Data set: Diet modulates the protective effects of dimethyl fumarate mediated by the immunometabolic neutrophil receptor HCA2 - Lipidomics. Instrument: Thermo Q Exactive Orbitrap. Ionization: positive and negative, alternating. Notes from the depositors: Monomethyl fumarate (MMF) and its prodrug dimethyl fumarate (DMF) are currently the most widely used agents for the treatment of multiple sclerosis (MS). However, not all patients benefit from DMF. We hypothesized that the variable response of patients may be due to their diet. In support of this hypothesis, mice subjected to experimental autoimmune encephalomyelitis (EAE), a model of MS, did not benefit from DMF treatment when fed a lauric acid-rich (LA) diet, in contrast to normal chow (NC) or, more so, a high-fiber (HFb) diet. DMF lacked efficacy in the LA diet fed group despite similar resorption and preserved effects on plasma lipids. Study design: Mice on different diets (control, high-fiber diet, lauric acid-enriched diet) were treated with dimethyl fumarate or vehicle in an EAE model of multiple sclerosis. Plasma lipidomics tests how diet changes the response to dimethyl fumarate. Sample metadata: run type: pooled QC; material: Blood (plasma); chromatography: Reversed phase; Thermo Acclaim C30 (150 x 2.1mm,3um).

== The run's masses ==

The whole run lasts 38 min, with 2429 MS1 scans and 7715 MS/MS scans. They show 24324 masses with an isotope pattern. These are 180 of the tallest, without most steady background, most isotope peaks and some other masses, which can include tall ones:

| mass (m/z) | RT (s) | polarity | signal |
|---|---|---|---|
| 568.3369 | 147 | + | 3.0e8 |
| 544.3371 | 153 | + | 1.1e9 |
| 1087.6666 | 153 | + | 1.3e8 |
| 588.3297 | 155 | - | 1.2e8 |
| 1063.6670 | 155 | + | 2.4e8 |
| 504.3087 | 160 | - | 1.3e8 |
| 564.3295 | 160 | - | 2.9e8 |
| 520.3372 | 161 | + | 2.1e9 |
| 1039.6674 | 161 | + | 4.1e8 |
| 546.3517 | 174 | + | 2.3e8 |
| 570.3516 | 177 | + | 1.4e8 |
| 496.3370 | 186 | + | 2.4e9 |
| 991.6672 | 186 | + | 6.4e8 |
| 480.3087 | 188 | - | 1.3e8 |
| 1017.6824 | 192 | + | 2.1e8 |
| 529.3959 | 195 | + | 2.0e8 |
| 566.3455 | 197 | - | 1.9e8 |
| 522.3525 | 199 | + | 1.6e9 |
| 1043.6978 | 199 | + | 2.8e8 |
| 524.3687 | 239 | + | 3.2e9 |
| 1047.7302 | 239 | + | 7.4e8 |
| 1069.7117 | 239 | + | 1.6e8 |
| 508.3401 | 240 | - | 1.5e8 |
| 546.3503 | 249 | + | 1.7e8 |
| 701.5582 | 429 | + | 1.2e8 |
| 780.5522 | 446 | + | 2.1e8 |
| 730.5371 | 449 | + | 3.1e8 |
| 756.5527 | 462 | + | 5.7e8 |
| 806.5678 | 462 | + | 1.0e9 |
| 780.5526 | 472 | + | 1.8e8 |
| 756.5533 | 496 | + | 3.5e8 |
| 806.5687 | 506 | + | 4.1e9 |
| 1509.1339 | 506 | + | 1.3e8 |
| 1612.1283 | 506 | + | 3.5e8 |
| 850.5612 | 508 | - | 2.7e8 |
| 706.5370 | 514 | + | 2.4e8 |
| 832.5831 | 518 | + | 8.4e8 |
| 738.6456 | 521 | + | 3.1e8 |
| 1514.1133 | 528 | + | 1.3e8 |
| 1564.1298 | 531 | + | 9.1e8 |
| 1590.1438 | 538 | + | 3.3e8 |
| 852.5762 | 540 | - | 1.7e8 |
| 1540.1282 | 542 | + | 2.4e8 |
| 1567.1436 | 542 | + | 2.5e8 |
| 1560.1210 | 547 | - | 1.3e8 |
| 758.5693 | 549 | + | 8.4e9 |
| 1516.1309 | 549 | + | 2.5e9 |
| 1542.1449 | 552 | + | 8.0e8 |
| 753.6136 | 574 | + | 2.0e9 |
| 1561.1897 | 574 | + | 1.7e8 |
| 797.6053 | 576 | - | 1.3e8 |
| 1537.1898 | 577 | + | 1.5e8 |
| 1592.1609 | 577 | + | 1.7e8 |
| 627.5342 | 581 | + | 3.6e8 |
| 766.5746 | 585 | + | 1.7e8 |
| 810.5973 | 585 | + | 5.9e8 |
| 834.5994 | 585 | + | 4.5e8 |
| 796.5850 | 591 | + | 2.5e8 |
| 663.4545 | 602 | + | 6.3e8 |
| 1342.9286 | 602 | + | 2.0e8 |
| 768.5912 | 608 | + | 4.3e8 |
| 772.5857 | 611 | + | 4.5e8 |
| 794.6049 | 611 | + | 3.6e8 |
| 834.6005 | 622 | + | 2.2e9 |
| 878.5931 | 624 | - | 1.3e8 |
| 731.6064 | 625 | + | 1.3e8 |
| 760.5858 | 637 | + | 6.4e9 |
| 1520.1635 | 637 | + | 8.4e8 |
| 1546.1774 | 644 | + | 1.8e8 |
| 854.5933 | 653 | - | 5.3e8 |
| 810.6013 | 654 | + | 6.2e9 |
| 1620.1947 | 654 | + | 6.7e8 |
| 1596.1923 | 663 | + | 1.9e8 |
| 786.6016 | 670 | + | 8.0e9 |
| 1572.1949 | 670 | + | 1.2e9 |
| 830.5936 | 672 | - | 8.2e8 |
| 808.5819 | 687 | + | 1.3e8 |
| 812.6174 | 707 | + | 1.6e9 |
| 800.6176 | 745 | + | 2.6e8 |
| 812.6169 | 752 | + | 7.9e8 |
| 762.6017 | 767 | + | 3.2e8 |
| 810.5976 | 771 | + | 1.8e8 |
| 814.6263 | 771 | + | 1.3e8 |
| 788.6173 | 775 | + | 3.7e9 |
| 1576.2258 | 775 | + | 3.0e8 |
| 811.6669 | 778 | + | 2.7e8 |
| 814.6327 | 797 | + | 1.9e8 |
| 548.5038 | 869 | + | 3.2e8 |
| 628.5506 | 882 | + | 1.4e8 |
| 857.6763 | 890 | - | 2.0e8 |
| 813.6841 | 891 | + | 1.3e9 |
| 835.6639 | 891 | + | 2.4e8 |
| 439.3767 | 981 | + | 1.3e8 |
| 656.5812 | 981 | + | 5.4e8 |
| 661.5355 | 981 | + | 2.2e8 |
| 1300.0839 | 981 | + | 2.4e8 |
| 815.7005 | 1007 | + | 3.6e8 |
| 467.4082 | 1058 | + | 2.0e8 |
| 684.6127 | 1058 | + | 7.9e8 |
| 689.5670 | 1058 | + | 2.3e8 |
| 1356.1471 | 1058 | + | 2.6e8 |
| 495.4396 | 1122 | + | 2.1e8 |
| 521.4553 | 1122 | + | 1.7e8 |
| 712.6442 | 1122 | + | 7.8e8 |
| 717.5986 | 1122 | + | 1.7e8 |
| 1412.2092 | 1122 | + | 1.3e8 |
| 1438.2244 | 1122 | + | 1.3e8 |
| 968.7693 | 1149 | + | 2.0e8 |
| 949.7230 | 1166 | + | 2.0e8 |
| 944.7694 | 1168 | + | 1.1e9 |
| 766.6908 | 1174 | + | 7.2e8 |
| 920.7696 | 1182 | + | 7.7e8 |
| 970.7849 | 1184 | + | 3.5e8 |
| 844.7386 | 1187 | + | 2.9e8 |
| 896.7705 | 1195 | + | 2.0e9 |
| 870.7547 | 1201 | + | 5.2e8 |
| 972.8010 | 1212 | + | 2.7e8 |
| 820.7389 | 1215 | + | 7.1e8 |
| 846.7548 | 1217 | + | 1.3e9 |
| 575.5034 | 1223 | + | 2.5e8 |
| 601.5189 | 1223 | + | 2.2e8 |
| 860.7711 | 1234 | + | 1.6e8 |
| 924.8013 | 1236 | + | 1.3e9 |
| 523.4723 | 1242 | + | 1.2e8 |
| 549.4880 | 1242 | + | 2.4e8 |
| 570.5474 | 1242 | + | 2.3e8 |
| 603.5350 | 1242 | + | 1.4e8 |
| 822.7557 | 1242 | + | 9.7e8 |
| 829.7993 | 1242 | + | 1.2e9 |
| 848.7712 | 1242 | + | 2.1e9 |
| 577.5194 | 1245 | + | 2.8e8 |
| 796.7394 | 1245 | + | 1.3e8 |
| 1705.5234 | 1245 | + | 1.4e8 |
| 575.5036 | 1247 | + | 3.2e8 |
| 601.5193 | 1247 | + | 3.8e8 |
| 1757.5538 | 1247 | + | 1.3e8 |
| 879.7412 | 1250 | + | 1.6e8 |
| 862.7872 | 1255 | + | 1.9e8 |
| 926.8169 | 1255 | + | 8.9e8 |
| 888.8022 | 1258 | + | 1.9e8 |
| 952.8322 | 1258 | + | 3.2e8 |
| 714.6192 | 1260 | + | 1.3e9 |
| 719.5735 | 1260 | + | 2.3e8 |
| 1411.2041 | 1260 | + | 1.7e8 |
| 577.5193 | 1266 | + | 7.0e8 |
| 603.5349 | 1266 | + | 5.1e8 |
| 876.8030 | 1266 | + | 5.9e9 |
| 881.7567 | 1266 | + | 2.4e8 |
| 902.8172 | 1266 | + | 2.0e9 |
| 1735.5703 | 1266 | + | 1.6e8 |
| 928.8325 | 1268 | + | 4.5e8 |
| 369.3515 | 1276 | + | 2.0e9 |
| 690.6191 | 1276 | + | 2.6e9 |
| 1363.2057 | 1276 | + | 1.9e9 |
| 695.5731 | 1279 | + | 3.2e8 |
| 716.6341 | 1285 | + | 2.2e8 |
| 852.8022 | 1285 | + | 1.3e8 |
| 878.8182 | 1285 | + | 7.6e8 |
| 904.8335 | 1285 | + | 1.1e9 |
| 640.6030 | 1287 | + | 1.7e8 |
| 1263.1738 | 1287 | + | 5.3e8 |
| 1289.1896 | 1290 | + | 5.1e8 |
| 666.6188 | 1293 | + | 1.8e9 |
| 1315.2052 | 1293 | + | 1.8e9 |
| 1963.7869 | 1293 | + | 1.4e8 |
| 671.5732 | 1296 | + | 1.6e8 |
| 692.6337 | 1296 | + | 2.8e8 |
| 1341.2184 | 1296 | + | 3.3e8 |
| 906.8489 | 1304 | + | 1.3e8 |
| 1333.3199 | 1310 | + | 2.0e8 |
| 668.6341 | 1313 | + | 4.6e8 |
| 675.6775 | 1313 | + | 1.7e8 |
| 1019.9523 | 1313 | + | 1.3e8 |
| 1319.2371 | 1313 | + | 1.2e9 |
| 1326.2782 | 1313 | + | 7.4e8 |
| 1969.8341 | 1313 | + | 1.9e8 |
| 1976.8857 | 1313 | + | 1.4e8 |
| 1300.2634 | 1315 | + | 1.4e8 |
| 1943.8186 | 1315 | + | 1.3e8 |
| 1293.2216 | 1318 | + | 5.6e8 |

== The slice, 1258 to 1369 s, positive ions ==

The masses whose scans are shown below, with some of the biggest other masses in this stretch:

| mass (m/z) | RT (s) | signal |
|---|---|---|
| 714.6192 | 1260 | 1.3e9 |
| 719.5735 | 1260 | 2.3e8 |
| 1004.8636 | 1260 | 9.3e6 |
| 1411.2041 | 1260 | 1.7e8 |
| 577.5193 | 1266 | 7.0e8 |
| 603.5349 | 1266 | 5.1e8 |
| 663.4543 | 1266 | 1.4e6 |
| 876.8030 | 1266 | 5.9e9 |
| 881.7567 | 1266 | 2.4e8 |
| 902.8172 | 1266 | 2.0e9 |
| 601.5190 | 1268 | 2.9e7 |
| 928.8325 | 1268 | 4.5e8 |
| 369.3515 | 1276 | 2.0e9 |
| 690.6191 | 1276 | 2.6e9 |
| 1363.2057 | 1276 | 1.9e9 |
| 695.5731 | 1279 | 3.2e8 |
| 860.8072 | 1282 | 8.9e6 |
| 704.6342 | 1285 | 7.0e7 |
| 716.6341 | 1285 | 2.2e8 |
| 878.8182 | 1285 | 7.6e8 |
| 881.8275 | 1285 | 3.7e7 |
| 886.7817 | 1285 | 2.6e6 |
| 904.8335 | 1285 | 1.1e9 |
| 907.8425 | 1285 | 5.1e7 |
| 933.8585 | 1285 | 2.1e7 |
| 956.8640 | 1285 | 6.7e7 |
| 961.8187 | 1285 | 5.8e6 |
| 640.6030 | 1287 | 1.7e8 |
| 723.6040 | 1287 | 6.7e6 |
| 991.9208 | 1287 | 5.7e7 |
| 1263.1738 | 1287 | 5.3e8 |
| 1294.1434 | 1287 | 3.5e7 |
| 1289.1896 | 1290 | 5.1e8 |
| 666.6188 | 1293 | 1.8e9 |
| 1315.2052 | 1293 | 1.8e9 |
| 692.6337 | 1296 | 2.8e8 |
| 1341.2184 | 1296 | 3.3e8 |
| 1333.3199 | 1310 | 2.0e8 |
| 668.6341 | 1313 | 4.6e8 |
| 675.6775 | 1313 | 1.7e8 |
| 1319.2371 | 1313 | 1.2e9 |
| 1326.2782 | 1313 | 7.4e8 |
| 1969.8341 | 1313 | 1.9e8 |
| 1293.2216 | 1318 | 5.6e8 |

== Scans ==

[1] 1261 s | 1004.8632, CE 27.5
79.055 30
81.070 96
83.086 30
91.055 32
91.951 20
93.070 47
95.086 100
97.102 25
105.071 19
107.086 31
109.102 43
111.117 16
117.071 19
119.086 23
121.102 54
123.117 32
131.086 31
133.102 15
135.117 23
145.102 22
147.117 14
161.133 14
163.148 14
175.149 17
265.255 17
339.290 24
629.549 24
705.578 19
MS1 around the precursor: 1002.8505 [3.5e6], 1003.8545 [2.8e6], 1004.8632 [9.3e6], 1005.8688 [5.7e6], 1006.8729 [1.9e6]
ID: C65H114NO6+; most likely C65H110O6 as [M+NH4]+. No structure assigned. Confidence 0.97. Likely class: Glycerolipids.
Peak formulas, by exact mass: 79.055 C6H7+ | 81.070 C6H9+ | 83.086 C6H11+ | 91.055 C7H7+ | 93.070 C7H9+ | 95.086 C7H11+ | 97.102 C7H13+ | 105.071 C8H9+ | 107.086 C8H11+ | 109.102 C8H13+ | 111.117 C8H15+ | 117.071 C9H9+ | 119.086 C9H11+ | 121.102 C9H13+ | 123.117 C9H15+ | 131.086 C10H11+ | 133.102 C10H13+ | 135.117 C10H15+ | 145.102 C11H13+ | 147.117 C11H15+ | 161.133 C12H17+ | 163.148 C12H19+ | 175.149 C13H19+ | 265.255 C18H33O+ | 339.290 C21H39O3+ | 629.549 C41H73O4+

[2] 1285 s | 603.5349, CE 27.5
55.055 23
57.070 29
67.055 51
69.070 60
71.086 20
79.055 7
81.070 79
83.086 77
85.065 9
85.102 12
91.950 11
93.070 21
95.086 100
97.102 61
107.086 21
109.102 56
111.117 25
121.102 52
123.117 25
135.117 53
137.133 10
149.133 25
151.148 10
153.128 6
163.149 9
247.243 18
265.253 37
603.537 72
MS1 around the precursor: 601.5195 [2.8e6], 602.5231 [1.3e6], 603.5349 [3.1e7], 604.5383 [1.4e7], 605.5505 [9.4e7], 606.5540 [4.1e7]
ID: C39H71O4+; most likely C39H72O5 as [M+H-H2O]+. No structure assigned. Confidence 0.91. Likely class: Glycerolipids.
Peak formulas, by exact mass: 55.055 C4H7+ | 57.070 C4H9+ | 67.055 C5H7+ | 69.070 C5H9+ | 71.086 C5H11+ | 79.055 C6H7+ | 81.070 C6H9+ | 83.086 C6H11+ | 85.065 C5H9O+ | 85.102 C6H13+ | 93.070 C7H9+ | 95.086 C7H11+ | 97.102 C7H13+ | 107.086 C8H11+ | 109.102 C8H13+ | 111.117 C8H15+ | 121.102 C9H13+ | 123.117 C9H15+ | 135.117 C10H15+ | 137.133 C10H17+ | 149.133 C11H17+ | 151.148 C11H19+ | 153.128 C10H17O+ | 163.149 C12H19+ | 247.243 C18H31+ | 265.253 C18H33O+ | 603.537 C39H71O4+ precursor

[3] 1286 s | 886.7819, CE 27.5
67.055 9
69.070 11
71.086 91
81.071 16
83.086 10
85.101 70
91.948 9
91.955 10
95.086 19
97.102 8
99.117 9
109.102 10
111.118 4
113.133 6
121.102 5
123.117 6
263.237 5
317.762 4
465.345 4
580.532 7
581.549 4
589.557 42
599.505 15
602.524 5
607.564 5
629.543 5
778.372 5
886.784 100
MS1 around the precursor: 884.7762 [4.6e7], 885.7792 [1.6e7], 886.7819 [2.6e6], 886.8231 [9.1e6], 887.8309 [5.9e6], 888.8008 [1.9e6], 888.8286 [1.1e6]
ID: Composition C54H105NNaO6+; not identified further. This ion alone may not settle the call. Confidence 0.93.
Peak formulas, by exact mass: 67.055 C5H7+ | 69.070 C5H9+ | 71.086 C5H11+ | 81.071 C6H9+ | 83.086 C6H11+ | 85.101 C6H13+ | 95.086 C7H11+ | 97.102 C7H13+ | 99.117 C7H15+ | 109.102 C8H13+ | 111.118 C8H15+ | 113.133 C8H17+ | 121.102 C9H13+ | 123.117 C9H15+ | 581.549 C37H73O4+ | 599.505 C37H68NaO4+ | 886.784 C54H105NNaO6+ precursor

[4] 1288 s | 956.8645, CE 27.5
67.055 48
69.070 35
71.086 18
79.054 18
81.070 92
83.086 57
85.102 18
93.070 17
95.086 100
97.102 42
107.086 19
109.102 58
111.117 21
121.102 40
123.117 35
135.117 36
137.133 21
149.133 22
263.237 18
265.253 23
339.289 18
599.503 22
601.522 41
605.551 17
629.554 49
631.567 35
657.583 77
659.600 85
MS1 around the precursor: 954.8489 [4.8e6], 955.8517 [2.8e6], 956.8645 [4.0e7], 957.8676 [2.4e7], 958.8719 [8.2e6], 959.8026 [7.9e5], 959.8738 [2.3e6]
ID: Level 3: TG 58:4 | C61H110O6 | [M+NH4]+.
Peak formulas, by exact mass: 67.055 C5H7+ | 69.070 C5H9+ | 71.086 C5H11+ | 79.054 C6H7+ | 81.070 C6H9+ | 83.086 C6H11+ | 85.102 C6H13+ | 93.070 C7H9+ | 95.086 C7H11+ | 97.102 C7H13+ | 107.086 C8H11+ | 109.102 C8H13+ | 111.117 C8H15+ | 121.102 C9H13+ | 123.117 C9H15+ | 135.117 C10H15+ | 137.133 C10H17+ | 149.133 C11H17+ | 263.237 C18H31O+ | 265.253 C18H33O+ | 339.289 C21H39O3+ | 599.503 C39H67O4+ | 601.522 C39H69O4+ | 605.551 C39H73O4+ | 629.554 C41H73O4+ | 631.567 C41H75O4+ | 657.583 C43H77O4+ | 659.600 C43H79O4+

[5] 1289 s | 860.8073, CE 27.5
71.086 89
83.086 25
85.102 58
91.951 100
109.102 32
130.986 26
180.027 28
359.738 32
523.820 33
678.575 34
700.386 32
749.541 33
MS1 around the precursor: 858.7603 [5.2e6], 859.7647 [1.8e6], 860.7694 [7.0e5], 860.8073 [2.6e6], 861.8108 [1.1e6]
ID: Tentative composition C55H106NO5+. A better scan would help confirm this. Much of the strong signal is not assigned to this ion.

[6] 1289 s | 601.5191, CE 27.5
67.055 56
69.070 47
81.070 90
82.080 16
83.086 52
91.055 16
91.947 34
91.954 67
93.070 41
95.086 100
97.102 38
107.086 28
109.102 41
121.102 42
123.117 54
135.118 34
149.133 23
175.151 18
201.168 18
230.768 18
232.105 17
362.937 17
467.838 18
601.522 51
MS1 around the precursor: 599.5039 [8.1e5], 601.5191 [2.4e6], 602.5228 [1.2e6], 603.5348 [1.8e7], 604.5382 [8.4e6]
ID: Fragments with one fitting formula: 149.133 C11H17+, 135.118 C10H15+, 123.117 C9H15+, 121.102 C9H13+, 109.102 C8H13+, 107.086 C8H11+, 97.102 C7H13+, 95.086 C7H11+, 93.070 C7H9+, 91.055 C7H7+, 83.086 C6H11+, 81.070 C6H9+, 69.070 C5H9+, 67.055 C5H7+.

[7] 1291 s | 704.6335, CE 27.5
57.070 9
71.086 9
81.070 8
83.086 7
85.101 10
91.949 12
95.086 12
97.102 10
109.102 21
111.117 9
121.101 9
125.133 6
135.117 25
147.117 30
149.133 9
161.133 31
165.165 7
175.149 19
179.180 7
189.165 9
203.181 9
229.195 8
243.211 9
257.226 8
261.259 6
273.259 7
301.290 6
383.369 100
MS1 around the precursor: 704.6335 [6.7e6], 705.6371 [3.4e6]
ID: C48H82NO2+; most likely C48H78O2 as [M+NH4]+. No structure assigned. Confidence 0.96. Likely class: Steroids and steroid derivatives.
Structure candidates for C48H78O2 [M+NH4]+, most likely first: CCCCCC=CCC=CCC=CCCCCCCC(=O)OC1CCC2(C)C(=CCC3C2CCC2(C)C(C(C)C=CC(C)C(C)C)CCC32)C1, p=0.11 | CCC=CCC=CCC=CCC=CCCCCCC(=O)OC1CCC2(C)C(=CCC3C2CCC2(C)C(C(C)CCC(CC)C(C)C)CCC32)C1, p=0.04 | other, p=0.85
Peak formulas, by exact mass: 57.070 C4H9+ | 71.086 C5H11+ | 81.070 C6H9+ | 83.086 C6H11+ | 85.101 C6H13+ | 95.086 C7H11+ | 97.102 C7H13+ | 109.102 C8H13+ | 111.117 C8H15+ | 121.101 C9H13+ | 125.133 C9H17+ | 135.117 C10H15+ | 147.117 C11H15+ | 149.133 C11H17+ | 161.133 C12H17+ | 165.165 C12H21+ | 175.149 C13H19+ | 179.180 C13H23+ | 189.165 C14H21+ | 203.181 C15H23+ | 229.195 C17H25+ | 243.211 C18H27+ | 257.226 C19H29+ | 261.259 C19H33+ | 273.259 C20H33+ | 301.290 C22H37+ | 383.369 C28H47+

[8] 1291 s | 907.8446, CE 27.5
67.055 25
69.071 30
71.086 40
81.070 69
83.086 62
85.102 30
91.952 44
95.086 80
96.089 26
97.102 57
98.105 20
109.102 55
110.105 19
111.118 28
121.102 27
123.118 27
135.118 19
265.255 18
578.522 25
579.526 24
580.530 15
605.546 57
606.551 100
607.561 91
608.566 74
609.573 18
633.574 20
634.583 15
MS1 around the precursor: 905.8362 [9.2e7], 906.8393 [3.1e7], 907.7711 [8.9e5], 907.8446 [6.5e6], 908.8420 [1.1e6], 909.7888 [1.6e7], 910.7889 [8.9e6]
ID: Composition C56H111N2O6+; not identified further. This ion alone may not settle the call. Confidence 0.98.
Peak formulas, by exact mass: 67.055 C5H7+ | 69.071 C5H9+ | 71.086 C5H11+ | 81.070 C6H9+ | 83.086 C6H11+ | 85.102 C6H13+ | 95.086 C7H11+ | 97.102 C7H13+ | 109.102 C8H13+ | 111.118 C8H15+ | 121.102 C9H13+ | 123.118 C9H15+ | 135.118 C10H15+ | 265.255 C18H33O+ | 580.530 C36H70NO4+ | 605.546 C34H73N2O6+ | 606.551 C38H72NO4+ | 608.566 C38H74NO4+ | 633.574 C40H75NO4+• | 634.583 C40H76NO4+

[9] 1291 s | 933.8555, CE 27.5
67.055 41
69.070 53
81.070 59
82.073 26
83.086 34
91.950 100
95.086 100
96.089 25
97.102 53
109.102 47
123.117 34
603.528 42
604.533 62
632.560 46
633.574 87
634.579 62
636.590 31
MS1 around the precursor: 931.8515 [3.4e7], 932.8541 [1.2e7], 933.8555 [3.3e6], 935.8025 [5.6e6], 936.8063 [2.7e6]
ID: Tentative composition C58H113N2O6+. This ion alone may not settle the call. Confidence 0.88.
Peak formulas, by exact mass: 67.055 C5H7+ | 69.070 C5H9+ | 81.070 C6H9+ | 83.086 C6H11+ | 95.086 C7H11+ | 97.102 C7H13+ | 109.102 C8H13+ | 123.117 C9H15+ | 603.528 C38H69NO4+• | 604.533 C38H70NO4+ | 632.560 C40H74NO4+ | 633.574 C40H75NO4+• | 634.579 C40H76NO4+ | 636.590 C40H78NO4+

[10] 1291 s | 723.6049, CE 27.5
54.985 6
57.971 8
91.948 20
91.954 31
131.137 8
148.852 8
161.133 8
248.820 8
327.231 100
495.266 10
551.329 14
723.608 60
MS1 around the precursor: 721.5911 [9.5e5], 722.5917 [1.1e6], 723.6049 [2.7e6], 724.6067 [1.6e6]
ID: [M+Na]+ of C49H80O2; probably SE 29:1/20:4, CCC=CCC=CCC=CCC=CCCCCCCC(=O)OC1CCC2(C)C(=CCC3C2CCC2(C)C(C(C)CCC(CC)C(C)C)CCC32)C1 or a near isomer. Confidence 0.74. Likely class: Steroids and steroid derivatives. This ion alone may not settle the call.
Peak formulas, by exact mass: 161.133 C12H17+ | 723.608 C49H80NaO2+ precursor

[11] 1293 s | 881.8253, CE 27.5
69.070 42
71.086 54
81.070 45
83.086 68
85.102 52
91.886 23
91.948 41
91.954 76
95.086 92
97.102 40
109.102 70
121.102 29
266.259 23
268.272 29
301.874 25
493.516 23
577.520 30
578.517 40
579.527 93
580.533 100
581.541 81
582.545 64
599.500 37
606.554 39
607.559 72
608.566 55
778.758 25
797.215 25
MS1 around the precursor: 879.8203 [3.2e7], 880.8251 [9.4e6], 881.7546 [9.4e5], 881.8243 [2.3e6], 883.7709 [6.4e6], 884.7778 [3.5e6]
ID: Tentative composition C54H109N2O6+. This ion alone may not settle the call. Confidence 0.84.
Peak formulas, by exact mass: 69.070 C5H9+ | 71.086 C5H11+ | 81.070 C6H9+ | 83.086 C6H11+ | 85.102 C6H13+ | 95.086 C7H11+ | 97.102 C7H13+ | 109.102 C8H13+ | 121.102 C9H13+ | 577.520 C32H69N2O6+ | 580.533 C36H70NO4+ | 582.545 C36H72NO4+ | 599.500 C34H67N2O6+ | 608.566 C38H74NO4+

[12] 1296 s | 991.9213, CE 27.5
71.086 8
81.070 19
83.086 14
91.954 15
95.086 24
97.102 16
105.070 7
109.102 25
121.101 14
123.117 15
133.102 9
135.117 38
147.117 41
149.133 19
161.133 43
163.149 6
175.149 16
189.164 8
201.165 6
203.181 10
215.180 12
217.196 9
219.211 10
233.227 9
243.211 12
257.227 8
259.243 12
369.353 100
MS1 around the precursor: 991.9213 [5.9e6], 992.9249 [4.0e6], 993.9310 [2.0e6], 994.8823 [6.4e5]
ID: Fragments with one fitting formula: 163.149 C12H19+, 161.133 C12H17+, 149.133 C11H17+, 147.117 C11H15+, 135.117 C10H15+, 133.102 C10H13+, 123.117 C9H15+, 121.101 C9H13+, 109.102 C8H13+, 105.070 C8H9+, 97.102 C7H13+, 95.086 C7H11+, 83.086 C6H11+, 81.070 C6H9+, 71.086 C5H11+.

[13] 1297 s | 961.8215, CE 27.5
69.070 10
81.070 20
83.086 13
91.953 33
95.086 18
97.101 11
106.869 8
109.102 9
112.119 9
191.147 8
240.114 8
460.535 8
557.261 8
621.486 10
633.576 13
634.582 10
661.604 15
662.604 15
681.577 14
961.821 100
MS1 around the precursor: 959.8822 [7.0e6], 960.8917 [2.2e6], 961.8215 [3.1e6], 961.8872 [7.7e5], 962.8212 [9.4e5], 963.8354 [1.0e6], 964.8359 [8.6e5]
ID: Comes out with scan 4, and together they fit one molecule, C61H110O6, as [M+NH4]+ there and [M+Na]+ here. So this ion is probably C61H110NaO6+.
Peak formulas, by exact mass: 69.070 C5H9+ | 81.070 C6H9+ | 83.086 C6H11+ | 95.086 C7H11+ | 97.101 C7H13+ | 109.102 C8H13+ | 621.486 C39H66NaO4+ | 681.577 C43H78NaO4+ | 961.821 C61H110NaO6+ precursor

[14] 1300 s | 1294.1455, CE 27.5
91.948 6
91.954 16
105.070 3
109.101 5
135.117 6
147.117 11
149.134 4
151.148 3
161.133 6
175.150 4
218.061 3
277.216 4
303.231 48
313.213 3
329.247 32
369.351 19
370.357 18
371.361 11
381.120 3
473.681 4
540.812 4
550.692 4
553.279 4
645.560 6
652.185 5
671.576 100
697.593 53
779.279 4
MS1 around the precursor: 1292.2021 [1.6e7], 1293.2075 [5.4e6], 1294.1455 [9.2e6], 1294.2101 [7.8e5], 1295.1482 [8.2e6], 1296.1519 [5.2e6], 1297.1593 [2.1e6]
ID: Fragments with one fitting formula: 161.133 C12H17+, 147.117 C11H15+, 135.117 C10H15+.

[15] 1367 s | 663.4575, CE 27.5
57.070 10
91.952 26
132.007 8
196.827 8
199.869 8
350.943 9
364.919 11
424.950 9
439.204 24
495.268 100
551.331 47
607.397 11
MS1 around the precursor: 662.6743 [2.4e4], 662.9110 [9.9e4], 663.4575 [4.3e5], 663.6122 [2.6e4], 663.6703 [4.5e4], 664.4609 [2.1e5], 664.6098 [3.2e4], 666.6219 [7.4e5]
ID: [M+H]+ of C42H63O4P; probably Tris(2,4-di-tert-butylphenyl)phosphate, CC(C)(C)c1ccc(OP(=O)(Oc2ccc(C(C)(C)C)cc2C(C)(C)C)Oc2ccc(C(C)(C)C)cc2C(C)(C)C)c(C(C)(C)C)c1 or a near isomer. Confidence 0.84.
Structure candidates for C42H63O4P [M+H]+, most likely first: Tris(2,4-di-tert-butylphenyl)phosphate, CC(C)(C)c1ccc(OP(=O)(Oc2ccc(C(C)(C)C)cc2C(C)(C)C)Oc2ccc(C(C)(C)C)cc2C(C)(C)C)c(C(C)(C)C)c1, p=0.37 | tris(3,5-ditert-butylphenyl) phosphate, CC(C)(C)c1cc(OP(=O)(Oc2cc(C(C)(C)C)cc(C(C)(C)C)c2)Oc2cc(C(C)(C)C)cc(C(C)(C)C)c2)cc(C(C)(C)C)c1, p=0.04 | other, p=0.59
Peak formulas, by exact mass: 57.070 C4H9+ | 439.204 C26H32O4P+ | 495.268 C30H40O4P+ | 551.331 C34H48O4P+ | 607.397 C38H56O4P+ (loss of C4H8)

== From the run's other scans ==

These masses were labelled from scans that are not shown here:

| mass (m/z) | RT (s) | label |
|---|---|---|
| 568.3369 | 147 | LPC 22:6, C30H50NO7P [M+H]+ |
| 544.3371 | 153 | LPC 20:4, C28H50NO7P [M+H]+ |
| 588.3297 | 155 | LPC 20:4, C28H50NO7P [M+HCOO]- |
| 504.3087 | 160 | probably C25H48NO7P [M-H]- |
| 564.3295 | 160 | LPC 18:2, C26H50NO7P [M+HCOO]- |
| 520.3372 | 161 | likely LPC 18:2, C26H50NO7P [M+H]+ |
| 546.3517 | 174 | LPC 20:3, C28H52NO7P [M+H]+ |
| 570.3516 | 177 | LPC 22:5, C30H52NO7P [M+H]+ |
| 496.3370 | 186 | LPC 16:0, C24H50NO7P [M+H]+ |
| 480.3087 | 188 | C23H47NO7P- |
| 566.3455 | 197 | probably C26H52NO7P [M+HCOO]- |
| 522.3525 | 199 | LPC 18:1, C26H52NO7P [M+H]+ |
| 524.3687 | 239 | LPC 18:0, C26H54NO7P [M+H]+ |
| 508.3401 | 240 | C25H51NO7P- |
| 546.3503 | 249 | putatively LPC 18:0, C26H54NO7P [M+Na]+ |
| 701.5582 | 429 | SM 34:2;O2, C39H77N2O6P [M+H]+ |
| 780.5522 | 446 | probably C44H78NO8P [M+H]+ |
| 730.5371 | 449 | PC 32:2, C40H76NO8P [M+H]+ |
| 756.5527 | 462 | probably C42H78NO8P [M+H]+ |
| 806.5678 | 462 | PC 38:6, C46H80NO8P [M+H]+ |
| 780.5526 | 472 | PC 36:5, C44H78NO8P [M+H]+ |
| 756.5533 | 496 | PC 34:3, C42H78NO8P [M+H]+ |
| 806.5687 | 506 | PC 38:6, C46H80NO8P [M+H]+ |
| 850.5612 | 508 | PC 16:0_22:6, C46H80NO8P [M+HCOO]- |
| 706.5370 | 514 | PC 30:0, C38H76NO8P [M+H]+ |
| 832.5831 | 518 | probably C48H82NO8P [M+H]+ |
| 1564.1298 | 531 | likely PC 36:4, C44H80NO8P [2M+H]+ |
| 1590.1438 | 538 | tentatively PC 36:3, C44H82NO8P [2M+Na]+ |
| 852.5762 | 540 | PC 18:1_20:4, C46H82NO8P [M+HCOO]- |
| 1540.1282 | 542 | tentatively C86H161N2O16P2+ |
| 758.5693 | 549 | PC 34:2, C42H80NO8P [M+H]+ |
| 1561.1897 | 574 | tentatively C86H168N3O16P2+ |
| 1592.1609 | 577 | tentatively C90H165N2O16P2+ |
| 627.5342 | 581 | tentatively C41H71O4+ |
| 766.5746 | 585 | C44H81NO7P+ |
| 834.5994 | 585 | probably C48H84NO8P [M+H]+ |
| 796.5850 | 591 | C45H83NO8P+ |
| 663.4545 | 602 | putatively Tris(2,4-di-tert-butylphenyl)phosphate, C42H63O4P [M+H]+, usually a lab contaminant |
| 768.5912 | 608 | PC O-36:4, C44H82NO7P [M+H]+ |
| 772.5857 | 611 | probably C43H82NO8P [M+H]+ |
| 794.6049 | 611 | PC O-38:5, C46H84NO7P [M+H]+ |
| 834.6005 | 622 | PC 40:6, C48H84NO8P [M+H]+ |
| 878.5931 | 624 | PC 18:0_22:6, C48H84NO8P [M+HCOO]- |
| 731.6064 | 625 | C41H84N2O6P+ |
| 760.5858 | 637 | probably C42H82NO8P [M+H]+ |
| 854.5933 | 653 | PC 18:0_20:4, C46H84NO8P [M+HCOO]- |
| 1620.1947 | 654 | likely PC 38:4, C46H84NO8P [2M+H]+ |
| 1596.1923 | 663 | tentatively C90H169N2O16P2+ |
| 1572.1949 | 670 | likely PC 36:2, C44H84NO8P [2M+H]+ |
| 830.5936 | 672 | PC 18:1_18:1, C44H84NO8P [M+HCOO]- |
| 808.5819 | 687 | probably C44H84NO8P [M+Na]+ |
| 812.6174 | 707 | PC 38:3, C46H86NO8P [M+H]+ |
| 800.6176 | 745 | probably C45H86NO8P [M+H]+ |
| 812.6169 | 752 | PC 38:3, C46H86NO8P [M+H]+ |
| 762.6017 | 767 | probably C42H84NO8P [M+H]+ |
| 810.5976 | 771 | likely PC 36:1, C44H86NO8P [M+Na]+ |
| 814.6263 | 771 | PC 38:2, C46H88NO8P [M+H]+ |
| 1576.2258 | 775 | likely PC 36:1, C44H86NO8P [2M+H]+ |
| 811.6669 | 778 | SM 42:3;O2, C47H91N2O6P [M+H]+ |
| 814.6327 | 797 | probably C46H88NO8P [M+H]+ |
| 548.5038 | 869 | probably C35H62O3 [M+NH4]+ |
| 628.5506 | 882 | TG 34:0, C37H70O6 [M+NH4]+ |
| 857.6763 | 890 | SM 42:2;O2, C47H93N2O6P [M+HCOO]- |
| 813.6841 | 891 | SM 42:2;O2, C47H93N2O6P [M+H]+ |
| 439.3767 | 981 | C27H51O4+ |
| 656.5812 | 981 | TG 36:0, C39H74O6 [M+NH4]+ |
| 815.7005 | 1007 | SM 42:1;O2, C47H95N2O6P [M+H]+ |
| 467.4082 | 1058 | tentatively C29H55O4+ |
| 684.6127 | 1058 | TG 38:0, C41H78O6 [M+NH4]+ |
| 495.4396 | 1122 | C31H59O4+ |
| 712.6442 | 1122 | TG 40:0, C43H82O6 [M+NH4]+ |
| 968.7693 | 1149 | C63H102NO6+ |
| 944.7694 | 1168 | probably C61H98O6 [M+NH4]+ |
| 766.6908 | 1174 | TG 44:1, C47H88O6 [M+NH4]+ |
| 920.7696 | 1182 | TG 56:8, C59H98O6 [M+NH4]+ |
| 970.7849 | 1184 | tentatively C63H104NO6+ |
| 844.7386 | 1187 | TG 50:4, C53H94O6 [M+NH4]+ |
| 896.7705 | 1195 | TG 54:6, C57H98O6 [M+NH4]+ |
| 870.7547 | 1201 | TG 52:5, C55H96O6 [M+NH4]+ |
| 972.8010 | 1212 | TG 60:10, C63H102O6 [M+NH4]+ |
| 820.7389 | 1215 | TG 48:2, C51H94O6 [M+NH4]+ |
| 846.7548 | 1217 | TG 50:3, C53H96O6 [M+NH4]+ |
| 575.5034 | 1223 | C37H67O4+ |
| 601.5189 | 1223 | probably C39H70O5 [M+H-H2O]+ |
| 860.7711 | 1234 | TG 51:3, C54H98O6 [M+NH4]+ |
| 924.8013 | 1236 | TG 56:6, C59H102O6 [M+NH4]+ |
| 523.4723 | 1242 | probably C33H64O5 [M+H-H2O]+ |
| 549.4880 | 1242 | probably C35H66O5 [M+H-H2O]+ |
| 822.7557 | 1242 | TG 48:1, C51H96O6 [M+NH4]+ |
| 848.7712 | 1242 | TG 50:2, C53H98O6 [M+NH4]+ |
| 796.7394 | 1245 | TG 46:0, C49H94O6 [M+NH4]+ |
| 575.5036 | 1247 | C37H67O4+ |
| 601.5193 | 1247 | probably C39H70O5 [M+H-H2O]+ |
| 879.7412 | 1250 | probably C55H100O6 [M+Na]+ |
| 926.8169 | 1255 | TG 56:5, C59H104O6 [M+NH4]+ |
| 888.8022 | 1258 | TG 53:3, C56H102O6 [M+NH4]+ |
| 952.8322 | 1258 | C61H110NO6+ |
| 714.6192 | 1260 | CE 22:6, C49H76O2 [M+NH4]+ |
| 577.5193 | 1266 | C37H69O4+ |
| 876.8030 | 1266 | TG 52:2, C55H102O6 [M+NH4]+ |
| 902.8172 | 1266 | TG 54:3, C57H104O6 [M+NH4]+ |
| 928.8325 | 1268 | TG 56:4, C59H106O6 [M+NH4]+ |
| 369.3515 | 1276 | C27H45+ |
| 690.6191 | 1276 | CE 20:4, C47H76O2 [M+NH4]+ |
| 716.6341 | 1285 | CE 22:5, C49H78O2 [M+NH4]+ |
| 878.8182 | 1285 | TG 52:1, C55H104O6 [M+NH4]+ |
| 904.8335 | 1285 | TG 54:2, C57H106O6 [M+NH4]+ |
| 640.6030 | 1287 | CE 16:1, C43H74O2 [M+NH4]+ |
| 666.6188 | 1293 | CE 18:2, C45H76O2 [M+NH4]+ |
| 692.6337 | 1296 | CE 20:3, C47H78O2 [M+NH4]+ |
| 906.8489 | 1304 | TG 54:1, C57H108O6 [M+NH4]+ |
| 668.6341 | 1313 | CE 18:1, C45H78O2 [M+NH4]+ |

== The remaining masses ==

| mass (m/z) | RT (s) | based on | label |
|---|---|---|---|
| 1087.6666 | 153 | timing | probably [2M+H]+ of the molecule that gives 544.3371 (LPC 20:4) |
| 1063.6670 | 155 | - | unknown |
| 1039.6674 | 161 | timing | probably [2M+H]+ of the molecule that gives 520.3372 (likely LPC 18:2) |
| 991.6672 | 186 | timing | probably [2M+H]+ of the molecule that gives 496.3370 (LPC 16:0) |
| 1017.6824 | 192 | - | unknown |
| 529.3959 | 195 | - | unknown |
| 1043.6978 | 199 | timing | probably [2M+H]+ of the molecule that gives 522.3525 (LPC 18:1) |
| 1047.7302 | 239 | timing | probably [2M+H]+ of the molecule that gives 524.3687 (LPC 18:0) |
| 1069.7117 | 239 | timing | probably [2M+Na]+ of the molecule that gives 524.3687 (LPC 18:0) |
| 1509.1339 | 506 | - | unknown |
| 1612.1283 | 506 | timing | probably [2M+H]+ of the molecule that gives 806.5687 (PC 38:6) |
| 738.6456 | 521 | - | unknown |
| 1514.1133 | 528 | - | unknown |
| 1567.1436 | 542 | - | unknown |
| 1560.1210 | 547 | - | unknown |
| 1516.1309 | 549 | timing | probably [2M+H]+ of the molecule that gives 758.5693 (PC 34:2) |
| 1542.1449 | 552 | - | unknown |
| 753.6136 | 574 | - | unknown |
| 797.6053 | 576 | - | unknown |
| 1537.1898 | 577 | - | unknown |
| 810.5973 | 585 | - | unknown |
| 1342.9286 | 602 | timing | probably [2M+NH4]+ of the molecule that gives 663.4545 (putatively Tris(2,4-di-tert-butylphenyl)phosphate), usually a lab contaminant |
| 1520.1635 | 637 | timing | probably [2M+H]+ of the molecule that gives 760.5858 (C42H82NO8P) |
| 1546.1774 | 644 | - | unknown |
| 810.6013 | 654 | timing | probably [M+H]+ of the molecule that gives 1620.1947 (likely PC 38:4) |
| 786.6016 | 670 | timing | probably [M+H]+ of the molecule that gives 1572.1949 (likely PC 36:2) |
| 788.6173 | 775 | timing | probably [M+H]+ of the molecule that gives 810.5976 (likely PC 36:1) |
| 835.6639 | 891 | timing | probably [M+Na]+ of the molecule that gives 813.6841 (SM 42:2;O2) |
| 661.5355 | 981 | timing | probably [M+Na]+ of the molecule that gives 656.5812 (TG 36:0) |
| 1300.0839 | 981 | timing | probably [2M+Na]+ of the molecule that gives 656.5812 (TG 36:0) |
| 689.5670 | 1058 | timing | probably [M+Na]+ of the molecule that gives 684.6127 (TG 38:0) |
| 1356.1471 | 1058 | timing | probably [2M+Na]+ of the molecule that gives 684.6127 (TG 38:0) |
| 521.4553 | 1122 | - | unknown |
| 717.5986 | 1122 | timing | probably [M+Na]+ of the molecule that gives 712.6442 (TG 40:0) |
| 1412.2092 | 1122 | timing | probably [2M+Na]+ of the molecule that gives 712.6442 (TG 40:0) |
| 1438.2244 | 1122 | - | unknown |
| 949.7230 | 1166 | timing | probably [M+Na]+ of the molecule that gives 944.7694 (C61H98O6) |
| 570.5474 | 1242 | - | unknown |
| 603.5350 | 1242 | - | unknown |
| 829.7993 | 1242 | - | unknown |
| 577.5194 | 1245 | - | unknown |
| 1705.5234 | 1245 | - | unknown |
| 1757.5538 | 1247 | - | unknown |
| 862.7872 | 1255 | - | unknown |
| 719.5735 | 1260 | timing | probably [M+Na]+ of the molecule that gives 714.6192 (CE 22:6) |
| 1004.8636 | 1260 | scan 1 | probably C65H110O6 [M+NH4]+ |
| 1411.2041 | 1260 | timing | probably [2M+NH4]+ of the molecule that gives 714.6192 (CE 22:6) |
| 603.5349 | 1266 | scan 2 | probably C39H72O5 [M+H-H2O]+ |
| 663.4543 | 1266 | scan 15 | likely Tris(2,4-di-tert-butylphenyl)phosphate or an isomer, C42H63O4P [M+H]+, usually a lab contaminant |
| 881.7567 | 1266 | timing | probably [M+Na]+ of the molecule that gives 876.8030 (TG 52:2) |
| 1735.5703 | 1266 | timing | probably [2M+NH4]+ of the molecule that gives 876.8030 (TG 52:2) |
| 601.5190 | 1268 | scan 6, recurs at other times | unknown (perhaps background, or a peak's tail) |
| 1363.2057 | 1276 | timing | probably [2M+NH4]+ of the molecule that gives 690.6191 (CE 20:4) |
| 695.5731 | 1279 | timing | probably [M+Na]+ of the molecule that gives 690.6191 (CE 20:4) |
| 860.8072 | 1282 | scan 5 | tentatively C55H106NO5+ (the spectrum may be mixed) |
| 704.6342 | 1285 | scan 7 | probably C48H78O2 [M+NH4]+ |
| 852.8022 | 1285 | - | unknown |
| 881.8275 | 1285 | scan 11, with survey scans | probably an isotope peak of 878.8182, and not the ion that its scan alone suggests |
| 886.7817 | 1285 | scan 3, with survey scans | probably an isotope peak of 883.7729, and not the ion that its scan alone suggests |
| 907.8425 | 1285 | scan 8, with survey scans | probably an isotope peak of 904.8335, and not the ion that its scan alone suggests |
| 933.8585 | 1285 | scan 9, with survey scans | probably an isotope peak of 930.8484, and not the ion that its scan alone suggests |
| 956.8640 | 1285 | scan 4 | TG 58:4, C61H110O6 [M+NH4]+ |
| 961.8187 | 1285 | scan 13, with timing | probably [M+Na]+ of the molecule that gives 956.8640 (TG 58:4) |
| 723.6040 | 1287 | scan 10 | likely SE 29:1/20:4 or an isomer, C49H80O2 [M+Na]+ |
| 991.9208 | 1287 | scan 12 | unknown |
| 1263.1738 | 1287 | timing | probably [2M+NH4]+ of the molecule that gives 640.6030 (CE 16:1) |
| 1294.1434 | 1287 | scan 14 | unknown |
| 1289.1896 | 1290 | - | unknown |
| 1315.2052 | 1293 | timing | probably [2M+NH4]+ of the molecule that gives 666.6188 (CE 18:2) |
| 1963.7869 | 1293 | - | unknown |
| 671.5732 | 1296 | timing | probably [M+Na]+ of the molecule that gives 666.6188 (CE 18:2) |
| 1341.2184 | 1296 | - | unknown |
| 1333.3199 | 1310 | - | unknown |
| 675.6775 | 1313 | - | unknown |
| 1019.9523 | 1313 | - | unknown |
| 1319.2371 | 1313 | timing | probably [2M+NH4]+ of the molecule that gives 668.6341 (CE 18:1) |
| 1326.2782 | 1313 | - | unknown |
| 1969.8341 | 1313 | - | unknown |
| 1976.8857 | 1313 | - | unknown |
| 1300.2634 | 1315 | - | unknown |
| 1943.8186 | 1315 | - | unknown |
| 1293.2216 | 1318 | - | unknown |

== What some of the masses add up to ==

- At 153 s, 2 masses probably come from one molecule, LPC 20:4 (C28H50NO7P): 544.3371 [M+H]+ and 1087.6666 [2M+H]+.
- At 161 s, 2 masses probably come from one molecule, likely LPC 18:2 (C26H50NO7P): 520.3372 [M+H]+ and 1039.6674 [2M+H]+.
- At 186 s, 2 masses probably come from one molecule, LPC 16:0 (C24H50NO7P): 496.3370 [M+H]+ and 991.6672 [2M+H]+.
- At 199 s, 2 masses probably come from one molecule, LPC 18:1 (C26H52NO7P): 522.3525 [M+H]+ and 1043.6978 [2M+H]+.
- At 239 s, 3 masses probably come from one molecule, LPC 18:0 (C26H54NO7P): 524.3687 [M+H]+, 1047.7302 [2M+H]+ and 1069.7117 [2M+Na]+.
- At 506 s, 2 masses probably come from one molecule, PC 38:6 (C46H80NO8P): 806.5687 [M+H]+ and 1612.1283 [2M+H]+.
- At 549 s, 2 masses probably come from one molecule, PC 34:2 (C42H80NO8P): 758.5693 [M+H]+ and 1516.1309 [2M+H]+.
- At 602 s, 2 masses probably come from one molecule, putatively Tris(2,4-di-tert-butylphenyl)phosphate (C42H63O4P), usually a lab contaminant: 663.4545 [M+H]+ and 1342.9286 [2M+NH4]+.
- At 637 s, 2 masses probably come from one molecule, C42H82NO8P: 760.5858 [M+H]+ and 1520.1635 [2M+H]+.
- At 654 s, 2 masses probably come from one molecule, likely PC 38:4 (C46H84NO8P): 1620.1947 [2M+H]+ and 810.6013 [M+H]+.
- At 670 s, 2 masses probably come from one molecule, likely PC 36:2 (C44H84NO8P): 1572.1949 [2M+H]+ and 786.6016 [M+H]+.
- At 771 s, 2 masses probably come from one molecule, likely PC 36:1 (C44H86NO8P): 810.5976 [M+Na]+ and 788.6173 [M+H]+.
- At 891 s, 2 masses probably come from one molecule, SM 42:2;O2 (C47H93N2O6P): 813.6841 [M+H]+ and 835.6639 [M+Na]+.
- At 981 s, 3 masses probably come from one molecule, TG 36:0 (C39H74O6): 656.5812 [M+NH4]+, 661.5355 [M+Na]+ and 1300.0839 [2M+Na]+.
- At 1058 s, 3 masses probably come from one molecule, TG 38:0 (C41H78O6): 684.6127 [M+NH4]+, 689.5670 [M+Na]+ and 1356.1471 [2M+Na]+.
- At 1122 s, 3 masses probably come from one molecule, TG 40:0 (C43H82O6): 712.6442 [M+NH4]+, 717.5986 [M+Na]+ and 1412.2092 [2M+Na]+.
- At 1168 s, 2 masses probably come from one molecule, C61H98O6: 944.7694 [M+NH4]+ and 949.7230 [M+Na]+.
- At 1260 s, 3 masses probably come from one molecule, CE 22:6 (C49H76O2): 714.6192 [M+NH4]+, 719.5735 [M+Na]+ and 1411.2041 [2M+NH4]+.
- At 1266 s, 3 masses probably come from one molecule, TG 52:2 (C55H102O6): 876.8030 [M+NH4]+, 881.7567 [M+Na]+ and 1735.5703 [2M+NH4]+.
- At 1276 s, 3 masses probably come from one molecule, CE 20:4 (C47H76O2): 690.6191 [M+NH4]+, 695.5731 [M+Na]+ and 1363.2057 [2M+NH4]+.
- At 1285 s, 2 masses probably come from one molecule, TG 58:4 (C61H110O6): 956.8640 [M+NH4]+ and 961.8187 [M+Na]+.
- At 1287 s, 2 masses probably come from one molecule, CE 16:1 (C43H74O2): 640.6030 [M+NH4]+ and 1263.1738 [2M+NH4]+.
- At 1293 s, 3 masses probably come from one molecule, CE 18:2 (C45H76O2): 666.6188 [M+NH4]+, 671.5732 [M+Na]+ and 1315.2052 [2M+NH4]+.
- At 1313 s, 2 masses probably come from one molecule, CE 18:1 (C45H78O2): 668.6341 [M+NH4]+ and 1319.2371 [2M+NH4]+.